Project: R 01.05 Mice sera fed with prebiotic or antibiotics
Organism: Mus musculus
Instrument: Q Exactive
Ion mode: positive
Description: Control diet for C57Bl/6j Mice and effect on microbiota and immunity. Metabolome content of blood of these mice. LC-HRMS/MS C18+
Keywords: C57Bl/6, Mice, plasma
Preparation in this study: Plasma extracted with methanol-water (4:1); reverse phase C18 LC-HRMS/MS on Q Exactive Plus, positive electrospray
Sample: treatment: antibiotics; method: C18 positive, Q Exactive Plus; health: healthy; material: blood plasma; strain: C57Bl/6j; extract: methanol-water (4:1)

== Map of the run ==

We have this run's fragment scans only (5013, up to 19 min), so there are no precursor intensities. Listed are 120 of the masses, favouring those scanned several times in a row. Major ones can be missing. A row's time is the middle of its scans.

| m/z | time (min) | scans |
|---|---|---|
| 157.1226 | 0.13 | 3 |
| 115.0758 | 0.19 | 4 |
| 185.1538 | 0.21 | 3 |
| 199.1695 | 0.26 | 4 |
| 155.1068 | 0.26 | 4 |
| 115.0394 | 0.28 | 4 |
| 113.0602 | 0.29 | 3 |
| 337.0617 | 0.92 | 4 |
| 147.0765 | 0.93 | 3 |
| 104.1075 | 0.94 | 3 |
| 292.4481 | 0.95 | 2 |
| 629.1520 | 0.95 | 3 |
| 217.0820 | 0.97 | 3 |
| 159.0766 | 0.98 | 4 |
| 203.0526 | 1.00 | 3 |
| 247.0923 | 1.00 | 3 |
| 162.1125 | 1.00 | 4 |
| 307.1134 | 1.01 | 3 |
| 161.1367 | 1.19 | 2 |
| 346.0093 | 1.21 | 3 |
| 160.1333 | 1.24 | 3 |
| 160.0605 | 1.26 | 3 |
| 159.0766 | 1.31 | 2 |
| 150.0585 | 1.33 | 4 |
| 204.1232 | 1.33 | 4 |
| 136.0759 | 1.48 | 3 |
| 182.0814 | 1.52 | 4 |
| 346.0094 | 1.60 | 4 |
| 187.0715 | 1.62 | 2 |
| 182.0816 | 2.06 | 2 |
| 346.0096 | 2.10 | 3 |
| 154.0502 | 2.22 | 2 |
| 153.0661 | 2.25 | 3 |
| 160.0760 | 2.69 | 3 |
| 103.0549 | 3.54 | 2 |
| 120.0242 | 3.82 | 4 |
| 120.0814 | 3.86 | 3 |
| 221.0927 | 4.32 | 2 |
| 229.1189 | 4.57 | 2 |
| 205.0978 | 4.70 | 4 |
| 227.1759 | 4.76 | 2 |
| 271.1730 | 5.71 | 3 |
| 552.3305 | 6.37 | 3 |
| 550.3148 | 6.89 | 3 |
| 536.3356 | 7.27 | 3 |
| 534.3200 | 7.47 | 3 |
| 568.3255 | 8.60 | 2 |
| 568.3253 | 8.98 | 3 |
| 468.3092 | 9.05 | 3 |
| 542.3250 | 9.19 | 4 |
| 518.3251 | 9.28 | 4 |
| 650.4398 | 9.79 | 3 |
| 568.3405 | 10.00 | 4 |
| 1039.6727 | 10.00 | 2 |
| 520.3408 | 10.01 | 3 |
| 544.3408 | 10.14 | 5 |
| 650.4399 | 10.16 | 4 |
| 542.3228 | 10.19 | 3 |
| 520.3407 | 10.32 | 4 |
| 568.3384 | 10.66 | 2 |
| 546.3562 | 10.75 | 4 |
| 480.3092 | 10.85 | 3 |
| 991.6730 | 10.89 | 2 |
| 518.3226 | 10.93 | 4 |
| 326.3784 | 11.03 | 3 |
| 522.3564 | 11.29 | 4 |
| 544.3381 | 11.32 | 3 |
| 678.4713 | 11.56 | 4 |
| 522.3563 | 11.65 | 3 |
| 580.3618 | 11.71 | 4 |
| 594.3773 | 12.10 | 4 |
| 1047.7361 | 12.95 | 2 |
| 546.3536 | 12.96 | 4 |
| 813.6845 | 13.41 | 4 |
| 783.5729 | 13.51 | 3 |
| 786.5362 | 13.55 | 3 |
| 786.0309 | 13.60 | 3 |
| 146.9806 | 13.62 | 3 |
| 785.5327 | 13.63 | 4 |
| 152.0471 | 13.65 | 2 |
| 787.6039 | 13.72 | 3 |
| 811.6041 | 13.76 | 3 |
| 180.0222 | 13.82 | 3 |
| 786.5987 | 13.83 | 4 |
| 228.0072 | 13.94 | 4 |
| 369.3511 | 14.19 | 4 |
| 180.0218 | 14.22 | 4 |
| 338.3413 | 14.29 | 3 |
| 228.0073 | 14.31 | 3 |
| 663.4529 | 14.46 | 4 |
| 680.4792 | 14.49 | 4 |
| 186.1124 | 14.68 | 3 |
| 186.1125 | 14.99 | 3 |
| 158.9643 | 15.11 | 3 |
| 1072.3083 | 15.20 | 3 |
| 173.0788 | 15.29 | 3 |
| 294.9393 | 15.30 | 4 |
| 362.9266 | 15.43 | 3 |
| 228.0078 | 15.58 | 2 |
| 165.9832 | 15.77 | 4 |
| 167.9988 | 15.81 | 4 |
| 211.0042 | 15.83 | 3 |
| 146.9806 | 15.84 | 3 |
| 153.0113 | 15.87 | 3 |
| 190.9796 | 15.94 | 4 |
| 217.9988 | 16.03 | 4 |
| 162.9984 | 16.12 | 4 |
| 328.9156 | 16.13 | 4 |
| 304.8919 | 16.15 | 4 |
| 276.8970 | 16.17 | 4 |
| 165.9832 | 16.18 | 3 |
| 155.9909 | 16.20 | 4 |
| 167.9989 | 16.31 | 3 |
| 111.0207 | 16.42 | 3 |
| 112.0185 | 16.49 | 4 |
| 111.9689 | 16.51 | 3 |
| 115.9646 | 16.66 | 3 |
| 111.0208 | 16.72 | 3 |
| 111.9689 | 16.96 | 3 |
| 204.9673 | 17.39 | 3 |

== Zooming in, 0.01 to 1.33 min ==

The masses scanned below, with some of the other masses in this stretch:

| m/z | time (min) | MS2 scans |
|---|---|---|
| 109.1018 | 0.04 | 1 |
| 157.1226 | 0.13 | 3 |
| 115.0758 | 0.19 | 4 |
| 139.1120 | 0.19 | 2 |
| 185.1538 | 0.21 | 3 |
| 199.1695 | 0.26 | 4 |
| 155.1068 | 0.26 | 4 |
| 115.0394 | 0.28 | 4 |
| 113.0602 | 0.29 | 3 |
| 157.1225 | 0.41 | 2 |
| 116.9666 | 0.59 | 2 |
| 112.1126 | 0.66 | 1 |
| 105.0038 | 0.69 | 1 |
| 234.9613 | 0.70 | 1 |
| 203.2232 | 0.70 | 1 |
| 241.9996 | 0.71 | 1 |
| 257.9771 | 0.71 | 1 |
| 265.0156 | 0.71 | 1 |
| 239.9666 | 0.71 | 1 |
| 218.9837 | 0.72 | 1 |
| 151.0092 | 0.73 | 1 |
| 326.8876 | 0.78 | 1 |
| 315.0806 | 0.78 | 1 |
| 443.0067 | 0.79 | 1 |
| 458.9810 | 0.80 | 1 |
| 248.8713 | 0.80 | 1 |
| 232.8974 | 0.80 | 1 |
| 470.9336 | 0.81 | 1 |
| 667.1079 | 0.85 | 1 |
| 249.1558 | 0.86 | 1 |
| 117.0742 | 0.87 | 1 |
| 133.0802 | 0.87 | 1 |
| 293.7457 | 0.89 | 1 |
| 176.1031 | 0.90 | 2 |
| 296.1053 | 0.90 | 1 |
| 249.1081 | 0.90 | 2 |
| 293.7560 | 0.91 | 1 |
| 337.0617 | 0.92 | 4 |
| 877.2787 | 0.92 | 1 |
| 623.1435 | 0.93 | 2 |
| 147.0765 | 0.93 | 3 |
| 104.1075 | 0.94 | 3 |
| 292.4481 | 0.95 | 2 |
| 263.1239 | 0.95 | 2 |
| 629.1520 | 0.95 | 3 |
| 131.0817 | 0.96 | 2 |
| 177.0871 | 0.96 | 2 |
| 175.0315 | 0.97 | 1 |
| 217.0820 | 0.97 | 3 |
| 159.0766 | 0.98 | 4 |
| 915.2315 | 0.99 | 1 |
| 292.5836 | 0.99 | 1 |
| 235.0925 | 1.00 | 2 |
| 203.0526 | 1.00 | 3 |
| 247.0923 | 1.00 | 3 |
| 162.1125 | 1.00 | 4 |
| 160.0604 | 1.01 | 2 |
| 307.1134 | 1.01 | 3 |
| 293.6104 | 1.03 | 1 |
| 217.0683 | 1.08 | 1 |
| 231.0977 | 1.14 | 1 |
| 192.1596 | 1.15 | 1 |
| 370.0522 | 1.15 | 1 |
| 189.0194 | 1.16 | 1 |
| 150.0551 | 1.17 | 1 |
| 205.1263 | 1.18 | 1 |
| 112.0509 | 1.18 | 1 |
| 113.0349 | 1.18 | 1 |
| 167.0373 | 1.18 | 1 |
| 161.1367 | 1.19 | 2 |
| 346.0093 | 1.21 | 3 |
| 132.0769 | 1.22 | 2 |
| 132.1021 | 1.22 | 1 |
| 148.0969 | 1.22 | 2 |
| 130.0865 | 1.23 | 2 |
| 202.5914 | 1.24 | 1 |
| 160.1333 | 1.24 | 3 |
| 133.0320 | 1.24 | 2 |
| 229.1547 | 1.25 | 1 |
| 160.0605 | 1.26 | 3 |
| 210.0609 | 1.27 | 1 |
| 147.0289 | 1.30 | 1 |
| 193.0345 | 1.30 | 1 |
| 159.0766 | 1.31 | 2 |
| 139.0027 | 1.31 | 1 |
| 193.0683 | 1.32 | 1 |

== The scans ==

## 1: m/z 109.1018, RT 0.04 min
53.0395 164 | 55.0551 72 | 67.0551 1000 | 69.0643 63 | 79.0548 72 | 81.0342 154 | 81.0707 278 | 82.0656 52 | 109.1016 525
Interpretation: Composition C8H13+; not identified further.
Assigned peaks: 53.0395 C4H5+ (C4H8 lost); 55.0551 C4H7+ (C4H6 lost); 67.0551 C5H7+ (C3H6 lost); 79.0548 C6H7+ (C2H6 lost); 81.0707 C6H9+ (C2H4 lost); 109.1016 precursor

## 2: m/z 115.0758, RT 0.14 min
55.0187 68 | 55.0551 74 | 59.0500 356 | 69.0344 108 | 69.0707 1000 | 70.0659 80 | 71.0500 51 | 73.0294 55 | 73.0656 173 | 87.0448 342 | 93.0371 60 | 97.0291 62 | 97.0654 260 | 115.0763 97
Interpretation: Ion C6H11O2+, likely [M+H]+ of C6H10O2; structure open.
Assigned peaks: 55.0187 C3H3O+ (C3H8O lost); 55.0551 C4H7+ (C2H4O2 lost); 59.0500 C3H7O+ (C3H4O lost); 69.0344 C4H5O+ (C2H6O lost); 69.0707 C5H9+ (CH2O2 lost); 71.0500 C4H7O+ (C2H4O lost); 73.0294 C3H5O2+ (C3H6 lost); 73.0656 C4H9O+ (C2H2O lost); 87.0448 C4H7O2+ (C2H4 lost); 97.0654 C6H9O+ (H2O lost); 115.0763 precursor
Candidates for C6H10O2 [M+H]+, with the chance of each: 5-Hexanolide, CC1CCCC(=O)O1, p=0.26; 3-hexenoic acid, CCC=CCC(=O)O, p=0.09; 2,2-dimethyl-3-butenoic acid, C=CC(C)(C)C(=O)O, p=0.05; 4-Methyl-3-pentenoic acid, CC(C)=CCC(=O)O, p=0.04; not listed, p=0.56

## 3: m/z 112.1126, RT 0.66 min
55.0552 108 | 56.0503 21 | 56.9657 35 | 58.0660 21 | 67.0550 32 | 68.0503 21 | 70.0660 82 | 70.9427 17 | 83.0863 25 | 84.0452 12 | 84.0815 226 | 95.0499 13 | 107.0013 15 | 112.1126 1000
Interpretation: Composition C7H14N+; not identified further. May be an in-source fragment.
Assigned peaks: 55.0552 C4H7+ (C3H7N lost); 56.0503 C3H6N+ (C4H8 lost); 58.0660 C3H8N+ (C4H6 lost); 67.0550 C5H7+ (C2H7N lost); 68.0503 C4H6N+ (C3H8 lost); 70.0660 C4H8N+ (C3H6 lost); 83.0863 C6H11+ (CH3N lost); 84.0815 C5H10N+ (C2H4 lost); 112.1126 precursor

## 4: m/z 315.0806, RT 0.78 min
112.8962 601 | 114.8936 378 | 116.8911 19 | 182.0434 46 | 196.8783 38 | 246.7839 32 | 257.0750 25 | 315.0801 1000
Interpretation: Ion formula probably C10H16N2NaO8+.

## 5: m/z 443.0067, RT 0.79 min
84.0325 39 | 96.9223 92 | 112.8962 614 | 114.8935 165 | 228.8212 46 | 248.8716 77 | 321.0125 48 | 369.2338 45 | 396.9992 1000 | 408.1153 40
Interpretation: Likely inorganic or metal-containing ion.

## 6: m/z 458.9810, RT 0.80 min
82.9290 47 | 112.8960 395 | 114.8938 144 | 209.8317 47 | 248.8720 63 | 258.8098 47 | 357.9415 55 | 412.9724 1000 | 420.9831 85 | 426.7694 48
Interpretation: Likely inorganic or metal-containing ion.

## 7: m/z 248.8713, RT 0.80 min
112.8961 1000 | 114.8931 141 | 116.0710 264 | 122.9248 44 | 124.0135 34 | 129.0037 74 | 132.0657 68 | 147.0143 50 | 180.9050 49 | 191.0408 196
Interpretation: No formula scored well. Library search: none.

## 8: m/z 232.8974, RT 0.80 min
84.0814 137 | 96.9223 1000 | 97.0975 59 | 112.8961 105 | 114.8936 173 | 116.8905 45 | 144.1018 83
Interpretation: Likely inorganic or metal-containing ion.

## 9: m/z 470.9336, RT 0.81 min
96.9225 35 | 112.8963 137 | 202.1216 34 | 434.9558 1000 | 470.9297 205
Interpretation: Likely inorganic or metal-containing ion.

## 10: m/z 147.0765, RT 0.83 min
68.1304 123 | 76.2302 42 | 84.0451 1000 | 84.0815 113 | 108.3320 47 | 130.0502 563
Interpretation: C5H10N2O3, seen as [M+H]+; assigned to Glutamine, NC(=O)CCC(N)C(=O)O. Class: Carboxylic acids and derivatives.
Assigned peaks: 84.0451 C4H6NO+ (CH5NO2 lost); 130.0502 C5H8NO3+ (NH3 lost)
Candidates for C5H10N2O3 [M+H]+, with the chance of each: Glutamine, NC(=O)CCC(N)C(=O)O, p=0.91; not listed, p=0.09

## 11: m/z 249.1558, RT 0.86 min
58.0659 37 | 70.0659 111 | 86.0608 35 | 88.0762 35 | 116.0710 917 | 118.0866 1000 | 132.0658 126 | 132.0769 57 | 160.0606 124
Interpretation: Ranked ion formulas (unconfirmed): C9H21N4O4+ 0.53. If right, neutral C9H20N4O4, [M+H]+. Assuming C9H21N4O4+: fragments: 160.0606 C6H10NO4+, 132.0769 C4H10N3O2+, 132.0658 C5H10NO3+, 118.0866 C5H12NO2+, 116.0710 C5H10NO2+, 70.0659 C4H8N+. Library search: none.

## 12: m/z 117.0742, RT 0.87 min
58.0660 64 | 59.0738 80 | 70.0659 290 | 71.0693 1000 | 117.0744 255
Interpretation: Composition C5H10NO2+; not identified further. What was isolated is the M+1 isotope of that ion.

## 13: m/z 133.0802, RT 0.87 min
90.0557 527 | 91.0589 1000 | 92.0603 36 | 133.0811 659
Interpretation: Composition C4H10N3O2+; not identified further. What was isolated is the M+1 isotope of that ion.

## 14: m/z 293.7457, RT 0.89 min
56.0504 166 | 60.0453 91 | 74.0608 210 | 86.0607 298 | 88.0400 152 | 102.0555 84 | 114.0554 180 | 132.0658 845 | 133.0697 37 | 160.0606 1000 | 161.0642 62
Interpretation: No formula scored well. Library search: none.

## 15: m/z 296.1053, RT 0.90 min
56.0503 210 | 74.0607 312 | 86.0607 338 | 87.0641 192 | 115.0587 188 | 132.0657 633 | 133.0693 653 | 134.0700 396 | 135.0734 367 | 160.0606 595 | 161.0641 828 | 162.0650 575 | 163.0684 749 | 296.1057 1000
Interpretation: No formula scored well. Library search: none.

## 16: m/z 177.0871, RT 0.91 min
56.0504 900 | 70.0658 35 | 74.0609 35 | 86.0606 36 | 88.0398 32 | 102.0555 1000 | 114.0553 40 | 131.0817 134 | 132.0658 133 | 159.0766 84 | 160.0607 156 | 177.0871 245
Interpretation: [M+H]+ of C6H12N2O4, probably Ethylenediaminediacetic acid, O=C(O)CNCCNCC(=O)O.
Assigned peaks: 56.0504 C3H6N+; 102.0555 C4H8NO2+ from *CCNCC(=O)O; 131.0817 C5H11N2O2+ (CH2O2 lost); 132.0658 C5H10NO3+ (CH3NO lost); 159.0766 C6H11N2O3+ (H2O lost); 160.0607 C6H10NO4+ (NH3 lost); 177.0871 precursor
Candidates for C6H12N2O4 [M+H]+, with the chance of each: Ethylenediaminediacetic acid, O=C(O)CNCCNCC(=O)O, p=0.71; 2-[2-aminoethyl(carboxymethyl)amino]acetic acid, NCCN(CC(=O)O)CC(=O)O, p=0.11; not listed, p=0.18

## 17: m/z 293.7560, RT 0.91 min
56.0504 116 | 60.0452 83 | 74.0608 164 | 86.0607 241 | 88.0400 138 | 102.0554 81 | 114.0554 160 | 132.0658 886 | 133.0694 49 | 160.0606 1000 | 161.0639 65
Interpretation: No formula scored well. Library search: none.

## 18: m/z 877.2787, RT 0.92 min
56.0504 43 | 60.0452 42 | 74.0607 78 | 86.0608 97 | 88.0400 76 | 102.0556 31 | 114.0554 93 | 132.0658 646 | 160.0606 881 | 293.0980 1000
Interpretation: No formula scored well. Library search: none.

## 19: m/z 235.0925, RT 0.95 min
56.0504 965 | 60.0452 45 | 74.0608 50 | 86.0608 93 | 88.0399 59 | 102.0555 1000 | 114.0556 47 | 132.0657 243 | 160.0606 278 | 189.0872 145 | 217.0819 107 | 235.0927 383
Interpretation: [M+H]+ of C8H14N2O6, probably Ethylenediaminetriacetic acid, O=C(O)CNCCN(CC(=O)O)CC(=O)O. Class: Carboxylic acids and derivatives.
Assigned peaks: 56.0504 C3H6N+; 60.0452 C2H6NO+; 74.0608 C3H8NO+; 86.0608 C4H8NO+; 88.0399 C3H6NO2+; 102.0555 C4H8NO2+ from *CCNCC(=O)O; 114.0556 C5H8NO2+; 132.0657 C5H10NO3+; 160.0606 C6H10NO4+ from *CCN(CC(=O)O)CC(=O)O; 189.0872 C7H13N2O4+ (CH2O2 lost); 235.0927 precursor
Candidates for C8H14N2O6 [M+H]+, with the chance of each: Ethylenediaminetriacetic acid, O=C(O)CNCCN(CC(=O)O)CC(=O)O, p=0.71; not listed, p=0.29

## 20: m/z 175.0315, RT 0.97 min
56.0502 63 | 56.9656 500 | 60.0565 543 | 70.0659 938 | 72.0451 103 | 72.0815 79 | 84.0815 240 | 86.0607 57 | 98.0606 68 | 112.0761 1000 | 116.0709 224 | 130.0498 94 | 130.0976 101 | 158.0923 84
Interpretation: No formula scored well. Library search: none.

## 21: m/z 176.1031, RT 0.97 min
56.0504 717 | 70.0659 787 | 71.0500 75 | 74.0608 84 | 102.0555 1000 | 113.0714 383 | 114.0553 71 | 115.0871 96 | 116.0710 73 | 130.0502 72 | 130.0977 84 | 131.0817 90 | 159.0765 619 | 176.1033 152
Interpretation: Composition C6H14N3O3+; not identified further.
Assigned peaks: 56.0504 C3H6N+; 70.0659 C4H8N+; 71.0500 C4H7O+; 74.0608 C3H8NO+; 102.0555 C4H8NO2+ (C2H6N2O lost); 113.0714 C5H9N2O+ (CH5NO2 lost); 114.0553 C5H8NO2+ (CH6N2O lost); 115.0871 C5H11N2O+ (CH3NO2 lost); 116.0710 C5H10NO2+ (CH4N2O lost); 130.0502 C5H8NO3+ (CH6N2 lost); 130.0977 C5H12N3O+ (CH2O2 lost); 131.0817 C5H11N2O2+ (CH3NO lost); 159.0765 C6H11N2O3+ (NH3 lost); 176.1033 precursor

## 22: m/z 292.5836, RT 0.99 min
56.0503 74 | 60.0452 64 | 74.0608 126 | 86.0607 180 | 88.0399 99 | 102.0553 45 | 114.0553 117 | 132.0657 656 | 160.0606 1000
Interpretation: No formula scored well. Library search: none.

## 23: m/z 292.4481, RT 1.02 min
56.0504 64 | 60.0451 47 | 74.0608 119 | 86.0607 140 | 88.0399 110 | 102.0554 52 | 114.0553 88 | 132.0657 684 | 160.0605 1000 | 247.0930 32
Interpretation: No formula scored well. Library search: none.

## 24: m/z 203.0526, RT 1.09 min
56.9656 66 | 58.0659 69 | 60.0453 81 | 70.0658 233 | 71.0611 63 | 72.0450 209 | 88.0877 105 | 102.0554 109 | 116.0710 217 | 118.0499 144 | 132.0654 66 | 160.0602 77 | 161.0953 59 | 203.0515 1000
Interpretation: No formula scored well. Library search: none.

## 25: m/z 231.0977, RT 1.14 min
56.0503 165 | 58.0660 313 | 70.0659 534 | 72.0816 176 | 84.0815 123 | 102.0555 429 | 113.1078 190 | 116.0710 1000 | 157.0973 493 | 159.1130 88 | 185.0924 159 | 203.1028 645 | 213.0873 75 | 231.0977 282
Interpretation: Ion C9H15N2O5+, likely [M+H]+ of C9H14N2O5; structure open. Class: Carboxylic acids and derivatives.
Assigned peaks: 56.0503 C3H6N+; 58.0660 C3H8N+; 70.0659 C4H8N+; 72.0816 C4H10N+; 84.0815 C5H10N+; 102.0555 C4H8NO2+; 113.1078 C6H13N2+; 116.0710 C5H10NO2+; 157.0973 C7H13N2O2+ (C2H2O3 lost); 159.1130 C7H15N2O2+ (C2O3 lost); 185.0924 C8H13N2O3+ (CH2O2 lost); 213.0873 C9H13N2O4+ (H2O lost); 231.0977 precursor

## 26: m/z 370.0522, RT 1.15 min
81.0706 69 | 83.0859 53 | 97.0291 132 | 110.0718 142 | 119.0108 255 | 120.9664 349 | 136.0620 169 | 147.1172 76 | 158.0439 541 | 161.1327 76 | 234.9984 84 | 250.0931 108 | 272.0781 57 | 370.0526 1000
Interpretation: Tentatively adenosine 5'-monophosphate, Nc1ncnc2c1ncn2C1OC(COP(=O)(O)O)C(O)C1O (C10H14N5O7P, [M+Na]+). Class: Purine nucleotides.
Assigned peaks: 81.0706 C6H9+; 83.0859 C6H11+; 97.0291 C5H5O2+; 110.0718 C5H8N3+; 119.0108 C5H4NaO2+; 250.0931 C8H13N5NaO3+; 272.0781 C10H11N5NaO3+ (H3PO4 lost); 370.0526 precursor
Candidates for C10H14N5O7P [M+Na]+, with the chance of each: adenosine 5'-monophosphate, Nc1ncnc2c1ncn2C1OC(COP(=O)(O)O)C(O)C1O, p=0.67; 3'-AMP, Nc1ncnc2c1ncn2C1OC(CO)C(OP(=O)(O)O)C1O, p=0.03; not listed, p=0.30

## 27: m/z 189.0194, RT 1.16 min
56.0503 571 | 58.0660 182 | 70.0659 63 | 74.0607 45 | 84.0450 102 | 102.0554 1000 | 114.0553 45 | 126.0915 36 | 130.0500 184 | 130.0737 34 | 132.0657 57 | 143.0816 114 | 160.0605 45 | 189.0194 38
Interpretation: Composition C5H10NaO4S+; not identified further. Another ion of the same compound would help confirm this. Much of the strong signal is not assigned to this ion.

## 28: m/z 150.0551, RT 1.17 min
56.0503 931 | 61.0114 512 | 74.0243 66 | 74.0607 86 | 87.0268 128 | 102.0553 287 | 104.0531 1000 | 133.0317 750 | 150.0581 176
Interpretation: Composition C8H8NO2+; not identified further. Another ion of the same compound would help confirm this.

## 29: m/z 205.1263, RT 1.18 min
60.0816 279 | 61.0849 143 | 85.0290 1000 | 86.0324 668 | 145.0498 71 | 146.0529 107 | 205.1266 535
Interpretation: Composition C9H18NO4+; not identified further. Class: Carboxylic acids and derivatives. What was isolated is the M+1 isotope of that ion.

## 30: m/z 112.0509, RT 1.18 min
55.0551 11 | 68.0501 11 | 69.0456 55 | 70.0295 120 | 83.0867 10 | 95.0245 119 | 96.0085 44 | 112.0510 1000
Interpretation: [M+H]+ of C4H5N3O, probably Cytosine, N=c1ccnc(O)[nH]1. Class: Diazines.
Assigned peaks: 69.0456 C3H5N2+ (HNCO lost); 70.0295 C3H4NO+ (CH2N2 lost); 95.0245 C4H3N2O+ (NH3 lost); 112.0510 precursor
Candidates for C4H5N3O [M+H]+, with the chance of each: Cytosine, N=c1ccnc(O)[nH]1, p=0.72; Isocytosine, Nc1nc(=O)cc[nH]1, p=0.04; not listed, p=0.24

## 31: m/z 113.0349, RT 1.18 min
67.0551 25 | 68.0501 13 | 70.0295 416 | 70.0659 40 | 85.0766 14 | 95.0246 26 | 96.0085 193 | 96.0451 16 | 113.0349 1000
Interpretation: [M+H]+ of C4H4N2O2, probably Uracil, O=c1cc[nH]c(=O)[nH]1. Class: Diazines.
Assigned peaks: 70.0295 C3H4NO+ (HNCO lost); 95.0246 C4H3N2O+ (H2O lost); 96.0085 C4H2NO2+ (NH3 lost); 113.0349 precursor
Candidates for C4H4N2O2 [M+H]+, with the chance of each: Uracil, O=c1cc[nH]c(=O)[nH]1, p=0.80; not listed, p=0.20

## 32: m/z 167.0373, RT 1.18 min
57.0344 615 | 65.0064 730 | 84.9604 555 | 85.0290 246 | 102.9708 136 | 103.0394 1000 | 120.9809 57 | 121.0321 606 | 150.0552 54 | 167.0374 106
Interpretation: Ion C5H11O4S+, likely [M+H]+ of C5H10O4S; structure open.
Assigned peaks: 57.0344 C3H5O+; 65.0064 CH5OS+; 85.0290 C4H5O2+; 103.0394 C4H7O3+ (CH4OS lost); 121.0321 C4H9O2S+ (CH2O2 lost); 167.0374 precursor
Candidates for C5H10O4S [M+H]+, with the chance of each: 2-hydroxy-4-methylsulfinylbutanoic acid, CS(=O)CCC(O)C(=O)O, p=0.26; not listed, p=0.74

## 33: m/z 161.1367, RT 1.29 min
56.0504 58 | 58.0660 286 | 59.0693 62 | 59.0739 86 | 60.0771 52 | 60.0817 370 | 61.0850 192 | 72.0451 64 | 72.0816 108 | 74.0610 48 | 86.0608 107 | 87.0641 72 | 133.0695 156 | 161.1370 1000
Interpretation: Composition C8H18NO2+; not identified further. What was isolated is the M+1 isotope of that ion.

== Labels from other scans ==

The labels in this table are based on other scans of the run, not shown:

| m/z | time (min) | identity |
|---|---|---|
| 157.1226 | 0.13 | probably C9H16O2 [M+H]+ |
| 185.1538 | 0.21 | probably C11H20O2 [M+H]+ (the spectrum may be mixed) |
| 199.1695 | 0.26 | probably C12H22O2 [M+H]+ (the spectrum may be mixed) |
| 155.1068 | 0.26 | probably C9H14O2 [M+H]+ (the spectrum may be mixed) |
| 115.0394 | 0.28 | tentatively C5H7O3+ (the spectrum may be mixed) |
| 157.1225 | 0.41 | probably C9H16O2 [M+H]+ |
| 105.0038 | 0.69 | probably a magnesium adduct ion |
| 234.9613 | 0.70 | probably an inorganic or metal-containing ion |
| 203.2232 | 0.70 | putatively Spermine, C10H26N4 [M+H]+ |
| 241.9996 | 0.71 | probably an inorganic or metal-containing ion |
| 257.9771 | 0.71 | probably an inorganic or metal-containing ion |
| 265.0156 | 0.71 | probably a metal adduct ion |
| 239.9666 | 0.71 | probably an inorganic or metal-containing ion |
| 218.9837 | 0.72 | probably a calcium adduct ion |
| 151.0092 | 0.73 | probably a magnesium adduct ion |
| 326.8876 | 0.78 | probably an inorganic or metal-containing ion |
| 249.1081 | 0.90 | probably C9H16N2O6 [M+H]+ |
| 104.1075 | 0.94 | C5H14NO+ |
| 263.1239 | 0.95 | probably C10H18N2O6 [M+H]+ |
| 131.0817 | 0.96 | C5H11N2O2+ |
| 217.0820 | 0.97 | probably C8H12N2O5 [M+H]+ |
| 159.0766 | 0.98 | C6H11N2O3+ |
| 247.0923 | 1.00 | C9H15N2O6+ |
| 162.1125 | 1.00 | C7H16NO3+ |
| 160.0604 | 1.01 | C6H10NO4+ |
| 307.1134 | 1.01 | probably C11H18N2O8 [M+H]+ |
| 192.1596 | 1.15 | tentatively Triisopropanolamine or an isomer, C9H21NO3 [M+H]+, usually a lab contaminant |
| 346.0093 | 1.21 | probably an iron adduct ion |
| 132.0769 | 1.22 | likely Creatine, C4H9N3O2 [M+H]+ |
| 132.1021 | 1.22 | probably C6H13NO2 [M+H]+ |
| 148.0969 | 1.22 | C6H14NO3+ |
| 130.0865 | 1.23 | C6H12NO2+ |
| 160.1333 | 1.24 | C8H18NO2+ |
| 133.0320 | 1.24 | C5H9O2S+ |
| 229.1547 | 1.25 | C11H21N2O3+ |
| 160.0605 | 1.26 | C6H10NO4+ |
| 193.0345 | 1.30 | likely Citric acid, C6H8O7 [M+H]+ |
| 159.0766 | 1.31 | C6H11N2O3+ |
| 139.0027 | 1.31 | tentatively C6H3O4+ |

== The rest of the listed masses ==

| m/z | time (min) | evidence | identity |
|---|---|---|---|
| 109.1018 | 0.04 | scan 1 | C8H13+ |
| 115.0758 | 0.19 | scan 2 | probably C6H10O2 [M+H]+ |
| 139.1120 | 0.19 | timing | probably [M+H-H2O]+ of the molecule that gives 157.1226 (C9H16O2) |
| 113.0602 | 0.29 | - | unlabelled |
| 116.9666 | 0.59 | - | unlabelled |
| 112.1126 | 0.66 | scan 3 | C7H14N+ |
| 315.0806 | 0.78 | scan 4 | tentatively C10H16N2NaO8+ |
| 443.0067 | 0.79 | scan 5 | probably an inorganic or metal-containing ion |
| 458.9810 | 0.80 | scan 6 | probably an inorganic or metal-containing ion |
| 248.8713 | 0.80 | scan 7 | unlabelled |
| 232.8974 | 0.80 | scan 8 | probably an inorganic or metal-containing ion |
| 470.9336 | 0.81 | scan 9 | probably an inorganic or metal-containing ion |
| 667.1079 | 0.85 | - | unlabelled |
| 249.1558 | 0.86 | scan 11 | unlabelled |
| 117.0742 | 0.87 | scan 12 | perhaps an isotope peak of C5H10NO2+ |
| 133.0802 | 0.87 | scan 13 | perhaps an isotope peak of C4H10N3O2+ |
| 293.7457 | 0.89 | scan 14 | unlabelled |
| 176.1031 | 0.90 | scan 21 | C6H14N3O3+ |
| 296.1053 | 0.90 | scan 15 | unlabelled |
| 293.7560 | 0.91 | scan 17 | unlabelled |
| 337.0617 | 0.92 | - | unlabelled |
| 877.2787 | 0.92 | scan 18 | unlabelled |
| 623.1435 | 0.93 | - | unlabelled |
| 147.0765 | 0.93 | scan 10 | Glutamine, C5H10N2O3 [M+H]+ |
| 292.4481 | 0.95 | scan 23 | unlabelled |
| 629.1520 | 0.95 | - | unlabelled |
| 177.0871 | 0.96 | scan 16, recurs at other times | likely Ethylenediaminediacetic acid, C6H12N2O4 [M+H]+ (perhaps background, or a peak's tail) |
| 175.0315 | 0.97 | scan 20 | unlabelled |
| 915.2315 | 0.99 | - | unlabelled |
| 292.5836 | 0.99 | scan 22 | unlabelled |
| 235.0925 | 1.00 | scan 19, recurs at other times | likely Ethylenediaminetriacetic acid, C8H14N2O6 [M+H]+ (perhaps background, or a peak's tail) |
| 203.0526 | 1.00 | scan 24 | unlabelled |
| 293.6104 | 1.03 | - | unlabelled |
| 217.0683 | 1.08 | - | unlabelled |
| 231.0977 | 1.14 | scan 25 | probably C9H14N2O5 [M+H]+ |
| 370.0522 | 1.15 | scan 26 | tentatively adenosine 5'-monophosphate, C10H14N5O7P [M+Na]+ |
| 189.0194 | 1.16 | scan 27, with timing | probably [M+Na]+ of the molecule that gives 167.0373 (C5H10O4S) |
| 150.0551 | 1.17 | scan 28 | probably C8H8NO2+ |
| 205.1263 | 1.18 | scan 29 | perhaps an isotope peak of C9H18NO4+ |
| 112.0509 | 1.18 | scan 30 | likely Cytosine, C4H5N3O [M+H]+ |
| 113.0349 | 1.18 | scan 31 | likely Uracil, C4H4N2O2 [M+H]+ |
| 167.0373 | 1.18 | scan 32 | probably C5H10O4S [M+H]+ |
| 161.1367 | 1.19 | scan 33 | perhaps an isotope peak of C8H18NO2+ |
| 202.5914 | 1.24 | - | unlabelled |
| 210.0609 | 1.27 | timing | probably [M+NH4]+ of the molecule that gives 193.0345 (likely Citric acid) |
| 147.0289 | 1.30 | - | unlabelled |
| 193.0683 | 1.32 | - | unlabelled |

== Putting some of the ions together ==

- At 0.13 min, 2 masses probably come from one molecule, C9H16O2: 157.1226 [M+H]+ and 139.1120 [M+H-H2O]+.
- At 1.18 min, 2 masses probably come from one molecule, C5H10O4S: 167.0373 [M+H]+ and 189.0194 [M+Na]+.
- At 1.30 min, 2 masses probably come from one molecule, likely Citric acid (C6H8O7): 193.0345 [M+H]+ and 210.0609 [M+NH4]+.